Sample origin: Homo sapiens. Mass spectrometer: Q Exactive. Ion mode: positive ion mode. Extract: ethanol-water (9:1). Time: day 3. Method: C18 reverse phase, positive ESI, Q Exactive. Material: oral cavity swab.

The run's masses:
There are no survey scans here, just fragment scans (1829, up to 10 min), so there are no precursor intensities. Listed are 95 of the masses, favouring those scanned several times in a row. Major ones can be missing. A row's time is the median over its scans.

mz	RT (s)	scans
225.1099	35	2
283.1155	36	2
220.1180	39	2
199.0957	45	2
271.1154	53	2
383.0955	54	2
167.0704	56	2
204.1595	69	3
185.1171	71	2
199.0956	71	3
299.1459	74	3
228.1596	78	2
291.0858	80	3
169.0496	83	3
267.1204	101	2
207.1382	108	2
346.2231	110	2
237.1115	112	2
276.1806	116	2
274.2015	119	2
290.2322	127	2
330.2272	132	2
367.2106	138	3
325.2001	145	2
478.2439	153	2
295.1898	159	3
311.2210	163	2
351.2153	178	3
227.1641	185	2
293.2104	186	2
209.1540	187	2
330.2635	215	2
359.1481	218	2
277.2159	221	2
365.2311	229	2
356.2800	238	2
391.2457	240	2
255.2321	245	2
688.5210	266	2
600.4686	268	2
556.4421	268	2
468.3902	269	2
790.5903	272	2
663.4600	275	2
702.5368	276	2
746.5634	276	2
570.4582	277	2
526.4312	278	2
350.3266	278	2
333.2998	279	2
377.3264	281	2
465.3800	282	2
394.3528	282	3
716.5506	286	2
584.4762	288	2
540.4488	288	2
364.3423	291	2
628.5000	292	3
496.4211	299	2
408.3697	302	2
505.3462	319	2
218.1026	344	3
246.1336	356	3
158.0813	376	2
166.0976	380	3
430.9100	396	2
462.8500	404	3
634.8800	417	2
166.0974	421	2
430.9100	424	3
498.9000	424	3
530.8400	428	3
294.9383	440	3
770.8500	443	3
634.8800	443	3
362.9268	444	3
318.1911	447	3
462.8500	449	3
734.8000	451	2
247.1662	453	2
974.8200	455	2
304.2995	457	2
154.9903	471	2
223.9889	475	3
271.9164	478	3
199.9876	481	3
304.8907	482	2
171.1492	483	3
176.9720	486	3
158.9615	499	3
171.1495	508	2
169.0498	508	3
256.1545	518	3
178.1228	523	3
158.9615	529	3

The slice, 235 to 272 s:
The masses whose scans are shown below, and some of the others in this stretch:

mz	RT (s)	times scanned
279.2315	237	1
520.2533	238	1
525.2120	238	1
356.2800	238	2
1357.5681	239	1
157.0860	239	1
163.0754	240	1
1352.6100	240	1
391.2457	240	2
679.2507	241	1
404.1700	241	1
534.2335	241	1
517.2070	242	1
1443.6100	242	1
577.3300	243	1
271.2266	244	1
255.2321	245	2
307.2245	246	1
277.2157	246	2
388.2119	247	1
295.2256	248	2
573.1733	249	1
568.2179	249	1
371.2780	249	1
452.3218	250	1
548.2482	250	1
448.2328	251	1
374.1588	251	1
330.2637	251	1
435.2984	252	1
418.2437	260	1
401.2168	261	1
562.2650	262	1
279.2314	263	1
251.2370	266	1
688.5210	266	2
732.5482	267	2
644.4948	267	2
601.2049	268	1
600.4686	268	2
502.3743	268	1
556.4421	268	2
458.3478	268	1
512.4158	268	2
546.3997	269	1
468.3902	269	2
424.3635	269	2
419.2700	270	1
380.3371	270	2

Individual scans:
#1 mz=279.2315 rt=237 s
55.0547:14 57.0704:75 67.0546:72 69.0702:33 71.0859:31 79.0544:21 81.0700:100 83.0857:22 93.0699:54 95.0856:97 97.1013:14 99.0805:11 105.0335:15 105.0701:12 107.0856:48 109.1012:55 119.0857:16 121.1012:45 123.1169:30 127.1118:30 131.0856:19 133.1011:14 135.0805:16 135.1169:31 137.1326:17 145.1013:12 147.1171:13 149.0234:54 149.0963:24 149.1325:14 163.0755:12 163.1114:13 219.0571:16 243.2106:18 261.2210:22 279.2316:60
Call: The ion is C18H31O2+.
Annotated peaks:
55.0547 C4H7+
57.0704 C4H9+
67.0546 C5H7+
69.0702 C5H9+
71.0859 C5H11+
79.0544 C6H7+
81.0700 C6H9+
83.0857 C6H11+
93.0699 C7H9+
95.0856 C7H11+
97.1013 C7H13+
99.0805 C6H11O+
105.0335 C7H5O+
105.0701 C8H9+
107.0856 C8H11+
109.1012 C8H13+
119.0857 C9H11+
121.1012 C9H13+
123.1169 C9H15+
127.1118 C8H15O+
131.0856 C10H11+
133.1011 C10H13+
135.0805 C9H11O+
135.1169 C10H15+
137.1326 C10H17+
145.1013 C11H13+
147.1171 C11H15+
149.0963 C10H13O+
149.1325 C11H17+
163.1114 C11H15O+
243.2106 C18H27+ (2 H2O lost)
261.2210 C18H29O+ (H2O lost)
279.2316 C18H31O2+ (precursor)

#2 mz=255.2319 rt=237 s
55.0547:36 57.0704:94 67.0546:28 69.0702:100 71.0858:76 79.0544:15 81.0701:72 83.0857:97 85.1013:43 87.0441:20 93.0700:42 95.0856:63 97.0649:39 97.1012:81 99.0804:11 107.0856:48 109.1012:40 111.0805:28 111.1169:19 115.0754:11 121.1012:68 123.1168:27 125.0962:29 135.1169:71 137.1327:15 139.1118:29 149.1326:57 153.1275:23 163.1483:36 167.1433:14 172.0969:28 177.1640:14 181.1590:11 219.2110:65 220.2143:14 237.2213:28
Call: The ion is C16H31O2+. Likely class: Fatty Acyls.
Annotated peaks:
55.0547 C4H7+
57.0704 C4H9+
67.0546 C5H7+
69.0702 C5H9+
71.0858 C5H11+
79.0544 C6H7+
81.0701 C6H9+
83.0857 C6H11+
85.1013 C6H13+
87.0441 C4H7O2+
93.0700 C7H9+
95.0856 C7H11+
97.0649 C6H9O+
97.1012 C7H13+
99.0804 C6H11O+
107.0856 C8H11+
109.1012 C8H13+
111.0805 C7H11O+
111.1169 C8H15+
115.0754 C6H11O2+
121.1012 C9H13+
123.1168 C9H15+
125.0962 C8H13O+
135.1169 C10H15+
137.1327 C10H17+
139.1118 C9H15O+
153.1275 C10H17O+
167.1433 C11H19O+ (C5H12O lost)
177.1640 C13H21+
181.1590 C12H21O+ (C4H10O lost)
219.2110 C16H27+ (2 H2O lost)
237.2213 C16H29O+ (H2O lost)

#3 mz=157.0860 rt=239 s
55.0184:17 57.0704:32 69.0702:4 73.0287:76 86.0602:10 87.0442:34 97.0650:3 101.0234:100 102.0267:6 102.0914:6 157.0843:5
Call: The ion is C8H13O3+.
Annotated peaks:
55.0184 C3H3O+
57.0704 C4H9+
73.0287 C3H5O2+ (C5H8O lost)
87.0442 C4H7O2+ (C4H6O lost)
101.0234 C4H5O3+ (C4H8 lost)
157.0843 C8H13O3+ (precursor)

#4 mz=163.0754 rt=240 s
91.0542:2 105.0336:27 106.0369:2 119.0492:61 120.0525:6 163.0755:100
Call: The ion is C10H11O2+. Possibly formed in the source.
Annotated peaks:
105.0336 C7H5O+ (C3H6O lost)
119.0492 C8H7O+ (C2H4O lost)
163.0755 C10H11O2+ (precursor)

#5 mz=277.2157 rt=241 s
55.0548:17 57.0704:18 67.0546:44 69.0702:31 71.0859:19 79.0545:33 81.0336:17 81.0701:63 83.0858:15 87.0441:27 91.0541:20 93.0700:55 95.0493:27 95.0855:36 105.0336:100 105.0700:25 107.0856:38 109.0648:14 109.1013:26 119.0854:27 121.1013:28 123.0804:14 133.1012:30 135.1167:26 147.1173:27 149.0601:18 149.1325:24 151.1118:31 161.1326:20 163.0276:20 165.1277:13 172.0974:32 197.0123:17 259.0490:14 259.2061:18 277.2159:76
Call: The ion is C18H29O2+. Likely class: Fatty Acyls.
Annotated peaks:
55.0548 C4H7+
57.0704 C4H9+
67.0546 C5H7+
69.0702 C5H9+
71.0859 C5H11+
79.0545 C6H7+
81.0336 C5H5O+
81.0701 C6H9+
83.0858 C6H11+
87.0441 C4H7O2+
91.0541 C7H7+
93.0700 C7H9+
95.0493 C6H7O+
95.0855 C7H11+
105.0336 C7H5O+
105.0700 C8H9+
107.0856 C8H11+
109.0648 C7H9O+
109.1013 C8H13+
119.0854 C9H11+
121.1013 C9H13+
123.0804 C8H11O+
133.1012 C10H13+
135.1167 C10H15+
147.1173 C11H15+
149.0601 C9H9O2+
149.1325 C11H17+
151.1118 C10H15O+
161.1326 C12H17+
165.1277 C11H17O+
259.2061 C18H27O+ (H2O lost)
277.2159 C18H29O2+ (precursor)

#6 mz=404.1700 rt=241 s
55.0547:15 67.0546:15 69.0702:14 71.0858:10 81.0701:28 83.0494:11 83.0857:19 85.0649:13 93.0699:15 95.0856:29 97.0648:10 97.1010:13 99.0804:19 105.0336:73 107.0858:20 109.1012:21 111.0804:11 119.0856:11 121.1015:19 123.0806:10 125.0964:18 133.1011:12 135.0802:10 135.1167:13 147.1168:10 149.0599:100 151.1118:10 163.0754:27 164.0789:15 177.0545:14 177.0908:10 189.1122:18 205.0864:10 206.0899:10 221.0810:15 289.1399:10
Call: Likely formula C21H22O7 ([M+NH4]+, ion C21H26NO7+).
Chance of each structure for C21H22O7 [M+NH4]+:
O=C(OCCOCCOCCOC(=O)c1ccccc1)C(=O)c1ccccc1 0.26
other 0.74
Annotated peaks:
55.0547 C4H7+
67.0546 C5H7+
69.0702 C5H9+
71.0858 C5H11+
81.0701 C6H9+
83.0494 C5H7O+
83.0857 C6H11+
85.0649 C5H9O+
93.0699 C7H9+
95.0856 C7H11+
97.0648 C6H9O+
97.1010 C7H13+
99.0804 C6H11O+
105.0336 C7H5O+
107.0858 C8H11+
109.1012 C8H13+
111.0804 C7H11O+
119.0856 C9H11+
121.1015 C9H13+
123.0806 C8H11O+
125.0964 C8H13O+
133.1011 C10H13+
135.0802 C9H11O+
135.1167 C10H15+
147.1168 C11H15+
149.0599 C9H9O2+
151.1118 C10H15O+
163.0754 C10H11O2+
177.0545 C10H9O3+
177.0908 C11H13O2+
189.1122 C9H17O4+
205.0864 C12H13O3+
221.0810 C12H13O4+

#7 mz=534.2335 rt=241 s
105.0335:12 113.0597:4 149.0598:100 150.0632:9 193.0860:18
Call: Likely formula C27H32O10 ([M+NH4]+, ion C27H36NO10+). Likely class: Benzene and substituted derivatives.
Chance of each structure for C27H32O10 [M+NH4]+:
O=C(CCCC(=O)OCCOCCOC(=O)c1ccccc1)OCCOCCOC(=O)c1ccccc1 (in silico) 0.20
other 0.80
Annotated peaks:
105.0335 C7H5O+
113.0597 C6H9O2+
149.0598 C9H9O2+
193.0860 C11H13O3+

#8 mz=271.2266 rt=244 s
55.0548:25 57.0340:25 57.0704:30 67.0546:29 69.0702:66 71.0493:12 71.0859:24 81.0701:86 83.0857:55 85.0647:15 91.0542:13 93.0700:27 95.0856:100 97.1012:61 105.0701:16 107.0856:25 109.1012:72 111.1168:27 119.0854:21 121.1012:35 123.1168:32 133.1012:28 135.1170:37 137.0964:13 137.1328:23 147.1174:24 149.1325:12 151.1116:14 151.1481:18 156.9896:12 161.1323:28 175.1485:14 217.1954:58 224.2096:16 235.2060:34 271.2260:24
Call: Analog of FA 18:2;O; mass difference -26.0157, -C2H2. (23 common, 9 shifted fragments) Formula C16H30O3, [M+H]+. Reads as C2H2 fewer. The formula is firmer than the structure.
Annotated peaks:
55.0548 C4H7+
57.0340 C3H5O+
57.0704 C4H9+
67.0546 C5H7+
69.0702 C5H9+
71.0493 C4H7O+
71.0859 C5H11+
81.0701 C6H9+
83.0857 C6H11+
85.0647 C5H9O+
91.0542 C7H7+
93.0700 C7H9+
95.0856 C7H11+
97.1012 C7H13+
105.0701 C8H9+
107.0856 C8H11+
109.1012 C8H13+
111.1168 C8H15+
119.0854 C9H11+
121.1012 C9H13+
123.1168 C9H15+
133.1012 C10H13+
135.1170 C10H15+
137.1328 C10H17+
147.1174 C11H15+
149.1325 C11H17+
217.1954 C16H25+ (3 H2O lost)
235.2060 C16H27O+ (2 H2O lost)
271.2260 C16H31O3+ (precursor)

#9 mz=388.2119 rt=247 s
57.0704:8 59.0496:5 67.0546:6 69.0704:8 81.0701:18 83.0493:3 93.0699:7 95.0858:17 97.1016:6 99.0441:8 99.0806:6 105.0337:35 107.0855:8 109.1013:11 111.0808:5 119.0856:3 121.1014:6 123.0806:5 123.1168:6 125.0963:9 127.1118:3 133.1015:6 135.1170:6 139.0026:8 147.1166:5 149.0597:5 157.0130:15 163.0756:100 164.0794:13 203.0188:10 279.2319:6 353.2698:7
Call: The ion is C22H30NO5+.
Annotated peaks:
57.0704 C4H9+
59.0496 C3H7O+
67.0546 C5H7+
69.0704 C5H9+
81.0701 C6H9+
93.0699 C7H9+
95.0858 C7H11+
97.1016 C7H13+
99.0441 C5H7O2+
99.0806 C6H11O+
105.0337 C7H5O+
107.0855 C8H11+
109.1013 C8H13+
111.0808 C7H11O+
121.1014 C9H13+
123.0806 C8H11O+
123.1168 C9H15+
125.0963 C8H13O+
133.1015 C10H13+
135.1170 C10H15+
147.1166 C11H15+
149.0597 C9H9O2+
157.0130 C6H5O5+
163.0756 C10H11O2+

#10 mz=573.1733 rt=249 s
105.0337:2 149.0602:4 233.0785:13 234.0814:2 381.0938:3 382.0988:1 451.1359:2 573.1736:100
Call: Likely formula C30H30O10 ([M+Na]+, ion C30H30NaO10+). Likely class: Benzene and substituted derivatives.
Chance of each structure for C30H30O10 [M+Na]+:
O=C(OCCOCCOC(=O)c1ccccc1C(=O)OCCOCCOC(=O)c1ccccc1)c1ccccc1 (in silico) 0.21
other 0.79
Annotated peaks:
105.0337 C7H5O+
149.0602 C9H9O2+
233.0785 C11H14NaO4+
381.0938 C19H18NaO7+
451.1359 C23H24NaO8+
573.1736 C30H30NaO10+ (precursor)

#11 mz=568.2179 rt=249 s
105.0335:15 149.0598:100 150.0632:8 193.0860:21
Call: Appears at about the same time as scan 10, and the two masses fit one molecule, C30H30O10, as [M+Na]+ there and [M+NH4]+ here. So this ion is probably C30H34NO10+.
Chance of each structure for C30H30O10 [M+NH4]+:
O=C(OCCOCCOC(=O)c1ccccc1C(=O)OCCOCCOC(=O)c1ccccc1)c1ccccc1 (in silico) 0.19
other 0.81
Annotated peaks:
105.0335 C7H5O+
149.0598 C9H9O2+
193.0860 C11H13O3+

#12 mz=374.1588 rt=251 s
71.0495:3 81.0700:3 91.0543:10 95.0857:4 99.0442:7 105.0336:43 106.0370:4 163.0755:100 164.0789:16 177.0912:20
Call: Likely formula C20H20O6 ([M+NH4]+, ion C20H24NO6+). Likely class: Benzene and substituted derivatives.
Annotated peaks:
91.0543 C7H7+
99.0442 C5H7O2+
105.0336 C7H5O+
163.0755 C10H11O2+
177.0912 C11H13O2+

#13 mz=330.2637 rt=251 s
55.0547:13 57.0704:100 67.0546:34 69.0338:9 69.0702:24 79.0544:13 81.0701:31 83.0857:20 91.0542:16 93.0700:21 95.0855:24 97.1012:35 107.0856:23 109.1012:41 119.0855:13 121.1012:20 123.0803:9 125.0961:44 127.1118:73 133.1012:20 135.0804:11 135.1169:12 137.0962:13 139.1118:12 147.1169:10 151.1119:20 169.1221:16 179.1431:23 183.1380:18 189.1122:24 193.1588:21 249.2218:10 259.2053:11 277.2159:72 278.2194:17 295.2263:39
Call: Likely formula C18H32O4 ([M+NH4]+, ion C18H36NO4+).
Annotated peaks:
55.0547 C4H7+
57.0704 C4H9+
67.0546 C5H7+
69.0338 C4H5O+
69.0702 C5H9+
79.0544 C6H7+
81.0701 C6H9+
83.0857 C6H11+
91.0542 C7H7+
93.0700 C7H9+
95.0855 C7H11+
97.1012 C7H13+
107.0856 C8H11+
109.1012 C8H13+
119.0855 C9H11+
121.1012 C9H13+
123.0803 C8H11O+
125.0961 C8H13O+
127.1118 C8H15O+
133.1012 C10H13+
135.0804 C9H11O+
135.1169 C10H15+
137.0962 C9H13O+
139.1118 C9H15O+
147.1169 C11H15+
151.1119 C10H15O+
169.1221 C10H17O2+
179.1431 C12H19O+
183.1380 C11H19O2+
189.1122 C9H17O4+
249.2218 C17H29O+
259.2053 C18H27O+
277.2159 C18H29O2+ (2 H2O + NH3 lost)
295.2263 C18H31O3+ (H2O + NH3 lost)

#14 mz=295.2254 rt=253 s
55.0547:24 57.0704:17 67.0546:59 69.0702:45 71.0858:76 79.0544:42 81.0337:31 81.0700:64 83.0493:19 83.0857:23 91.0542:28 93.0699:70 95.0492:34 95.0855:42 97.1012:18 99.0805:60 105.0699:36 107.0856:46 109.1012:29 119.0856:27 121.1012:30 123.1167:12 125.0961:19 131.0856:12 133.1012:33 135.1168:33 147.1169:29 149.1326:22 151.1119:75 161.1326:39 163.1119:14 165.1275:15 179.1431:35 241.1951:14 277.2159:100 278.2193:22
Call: Appears at about the same time as scan 13, and together they fit one molecule, C18H32O4, as [M+NH4]+ there and [M+H-H2O]+ here. That would make the ion C18H31O3+.
Annotated peaks:
55.0547 C4H7+
57.0704 C4H9+
67.0546 C5H7+
69.0702 C5H9+
71.0858 C5H11+
79.0544 C6H7+
81.0337 C5H5O+
81.0700 C6H9+
83.0493 C5H7O+
83.0857 C6H11+
91.0542 C7H7+
93.0699 C7H9+
95.0492 C6H7O+
95.0855 C7H11+
97.1012 C7H13+
99.0805 C6H11O+
105.0699 C8H9+
107.0856 C8H11+
109.1012 C8H13+
119.0856 C9H11+
121.1012 C9H13+
123.1167 C9H15+
125.0961 C8H13O+
131.0856 C10H11+
133.1012 C10H13+
135.1168 C10H15+
147.1169 C11H15+
149.1326 C11H17+
151.1119 C10H15O+
161.1326 C12H17+
163.1119 C11H15O+
165.1275 C11H17O+
179.1431 C12H19O+
241.1951 C18H25+ (3 H2O lost)
277.2159 C18H29O2+ (H2O lost)

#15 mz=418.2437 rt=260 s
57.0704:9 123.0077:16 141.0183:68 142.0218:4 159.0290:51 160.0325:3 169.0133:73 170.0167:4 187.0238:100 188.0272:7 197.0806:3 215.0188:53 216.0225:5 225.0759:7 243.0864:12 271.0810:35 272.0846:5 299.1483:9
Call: Likely formula C20H32O8 ([M+NH4]+, ion C20H36NO8+). Likely class: Carboxylic acids and derivatives.
Annotated peaks:
57.0704 C4H9+
141.0183 C6H5O4+
159.0290 C6H7O5+
169.0133 C7H5O5+
187.0238 C7H7O6+
215.0188 C8H7O7+
225.0759 C11H13O5+
243.0864 C11H15O6+
299.1483 C15H23O6+

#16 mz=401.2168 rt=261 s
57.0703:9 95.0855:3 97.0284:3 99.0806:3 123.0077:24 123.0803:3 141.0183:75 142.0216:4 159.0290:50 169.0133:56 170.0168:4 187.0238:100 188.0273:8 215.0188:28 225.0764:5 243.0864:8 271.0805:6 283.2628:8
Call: Appears at about the same time as scan 15, and the two masses fit one molecule, C20H32O8, as [M+NH4]+ there and [M+H]+ here. So this ion is probably C20H33O8+.
Annotated peaks:
57.0703 C4H9+
141.0183 C6H5O4+
159.0290 C6H7O5+
169.0133 C7H5O5+
187.0238 C7H7O6+
215.0188 C8H7O7+
225.0764 C11H13O5+
243.0864 C11H15O6+
271.0805 C12H15O7+

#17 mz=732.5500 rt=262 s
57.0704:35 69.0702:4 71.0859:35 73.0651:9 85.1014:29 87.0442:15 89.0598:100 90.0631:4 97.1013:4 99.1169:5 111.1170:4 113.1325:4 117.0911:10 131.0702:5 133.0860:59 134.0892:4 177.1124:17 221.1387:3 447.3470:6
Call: Likely formula C36H74O13 ([M+NH4]+, ion C36H78NO13+). Likely class: Organooxygen compounds.
Chance of each structure for C36H74O13 [M+NH4]+:
CCCCCCCCCCCCOCCOCCOCCOCCOCCOCCOCCOCCOCCOCCOCCOCCO 0.46
other 0.54
Annotated peaks:
57.0704 C4H9+
69.0702 C5H9+
71.0859 C5H11+
73.0651 C4H9O+
85.1014 C6H13+
87.0442 C4H7O2+
89.0598 C4H9O2+
97.1013 C7H13+
99.1169 C7H15+
111.1170 C8H15+
117.0911 C6H13O2+
131.0702 C6H11O3+
133.0860 C6H13O3+
177.1124 C8H17O4+

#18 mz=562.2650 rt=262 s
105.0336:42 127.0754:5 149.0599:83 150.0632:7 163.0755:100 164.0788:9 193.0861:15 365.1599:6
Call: Likely formula C29H36O10 ([M+NH4]+, ion C29H40NO10+). Likely class: Benzene and substituted derivatives.
Annotated peaks:
105.0336 C7H5O+
127.0754 C7H11O2+
149.0599 C9H9O2+
163.0755 C10H11O2+
193.0861 C11H13O3+
365.1599 C19H25O7+

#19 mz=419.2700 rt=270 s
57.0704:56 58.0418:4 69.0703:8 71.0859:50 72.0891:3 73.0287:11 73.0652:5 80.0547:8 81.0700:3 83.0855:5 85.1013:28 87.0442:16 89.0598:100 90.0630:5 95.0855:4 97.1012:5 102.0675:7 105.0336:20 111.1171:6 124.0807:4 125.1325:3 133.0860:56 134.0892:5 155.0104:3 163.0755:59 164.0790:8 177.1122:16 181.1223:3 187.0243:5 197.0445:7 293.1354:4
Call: Small ions: 133.0860 C6H13O3+, 111.1171 C8H15+, 97.1012 C7H13+, 89.0598 C4H9O2+, 87.0442 C4H7O2+, 85.1013 C6H13+, 73.0652 C4H9O+, 73.0287 C3H5O2+, 71.0859 C5H11+, 69.0703 C5H9+, 57.0704 C4H9+. No confident formula. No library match.

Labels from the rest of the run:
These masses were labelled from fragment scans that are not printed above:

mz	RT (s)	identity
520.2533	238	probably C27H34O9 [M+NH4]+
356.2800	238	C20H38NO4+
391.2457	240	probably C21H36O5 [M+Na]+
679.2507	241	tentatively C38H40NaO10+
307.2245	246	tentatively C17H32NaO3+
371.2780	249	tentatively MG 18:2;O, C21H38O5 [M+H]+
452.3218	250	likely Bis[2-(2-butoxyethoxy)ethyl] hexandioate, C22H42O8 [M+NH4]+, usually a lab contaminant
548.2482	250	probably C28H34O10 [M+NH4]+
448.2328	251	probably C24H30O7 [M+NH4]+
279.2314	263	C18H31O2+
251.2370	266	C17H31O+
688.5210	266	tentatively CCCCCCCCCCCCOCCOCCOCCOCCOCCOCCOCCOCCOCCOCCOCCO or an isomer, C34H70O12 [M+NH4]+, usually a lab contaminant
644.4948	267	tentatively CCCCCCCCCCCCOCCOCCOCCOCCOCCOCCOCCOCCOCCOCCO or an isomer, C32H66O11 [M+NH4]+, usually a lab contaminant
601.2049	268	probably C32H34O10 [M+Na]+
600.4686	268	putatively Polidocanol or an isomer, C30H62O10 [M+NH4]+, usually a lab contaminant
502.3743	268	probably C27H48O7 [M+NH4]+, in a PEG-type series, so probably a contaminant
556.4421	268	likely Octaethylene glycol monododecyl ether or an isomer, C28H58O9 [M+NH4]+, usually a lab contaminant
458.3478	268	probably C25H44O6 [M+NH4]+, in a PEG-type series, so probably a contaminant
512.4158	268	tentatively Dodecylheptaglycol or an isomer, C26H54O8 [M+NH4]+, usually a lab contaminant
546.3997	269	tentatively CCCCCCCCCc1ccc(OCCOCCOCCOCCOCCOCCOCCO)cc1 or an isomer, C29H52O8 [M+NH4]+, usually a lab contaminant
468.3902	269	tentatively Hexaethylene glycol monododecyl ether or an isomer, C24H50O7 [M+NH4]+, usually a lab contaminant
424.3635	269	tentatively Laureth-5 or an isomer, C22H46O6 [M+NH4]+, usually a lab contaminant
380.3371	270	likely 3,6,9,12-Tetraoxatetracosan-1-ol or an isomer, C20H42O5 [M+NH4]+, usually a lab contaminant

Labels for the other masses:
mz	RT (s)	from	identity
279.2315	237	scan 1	C18H31O2+
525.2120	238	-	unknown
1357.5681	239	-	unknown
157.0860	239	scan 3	C8H13O3+
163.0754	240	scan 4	C10H11O2+
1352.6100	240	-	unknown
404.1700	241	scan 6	probably C21H22O7 [M+NH4]+
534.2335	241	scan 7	probably C27H32O10 [M+NH4]+
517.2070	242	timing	probably [M+H]+ of the molecule that gives 534.2335 (C27H32O10)
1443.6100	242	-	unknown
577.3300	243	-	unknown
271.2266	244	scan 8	probably C16H30O3 [M+H]+
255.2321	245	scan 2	C16H31O2+
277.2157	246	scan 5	C18H29O2+
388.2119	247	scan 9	C22H30NO5+
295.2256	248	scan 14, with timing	probably [M+H-H2O]+ of the molecule that gives 330.2637 (C18H32O4)
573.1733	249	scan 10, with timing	probably [M+Na]+ of the molecule that gives 568.2179 (C30H30O10)
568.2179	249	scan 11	probably C30H30O10 [M+NH4]+
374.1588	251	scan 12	probably C20H20O6 [M+NH4]+
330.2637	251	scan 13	probably C18H32O4 [M+NH4]+
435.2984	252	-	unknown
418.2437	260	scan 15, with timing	probably [M+NH4]+ of the molecule that gives 401.2168 (C20H32O8)
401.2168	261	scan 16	probably C20H32O8 [M+H]+
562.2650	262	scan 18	probably C29H36O10 [M+NH4]+
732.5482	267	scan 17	probably C36H74O13 [M+NH4]+, in a PEG-type series, so probably a contaminant
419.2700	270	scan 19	unknown

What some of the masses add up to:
- At 241 s, 2 masses probably come from one molecule, C27H32O10: 534.2335 [M+NH4]+ and 517.2070 [M+H]+.
- At 249 s, 2 masses probably come from one molecule, C30H30O10: 568.2179 [M+NH4]+ and 573.1733 [M+Na]+.
- At 251 s, 2 masses probably come from one molecule, C18H32O4: 330.2637 [M+NH4]+ and 295.2256 [M+H-H2O]+.
- At 261 s, 2 masses probably come from one molecule, C20H32O8: 401.2168 [M+H]+ and 418.2437 [M+NH4]+.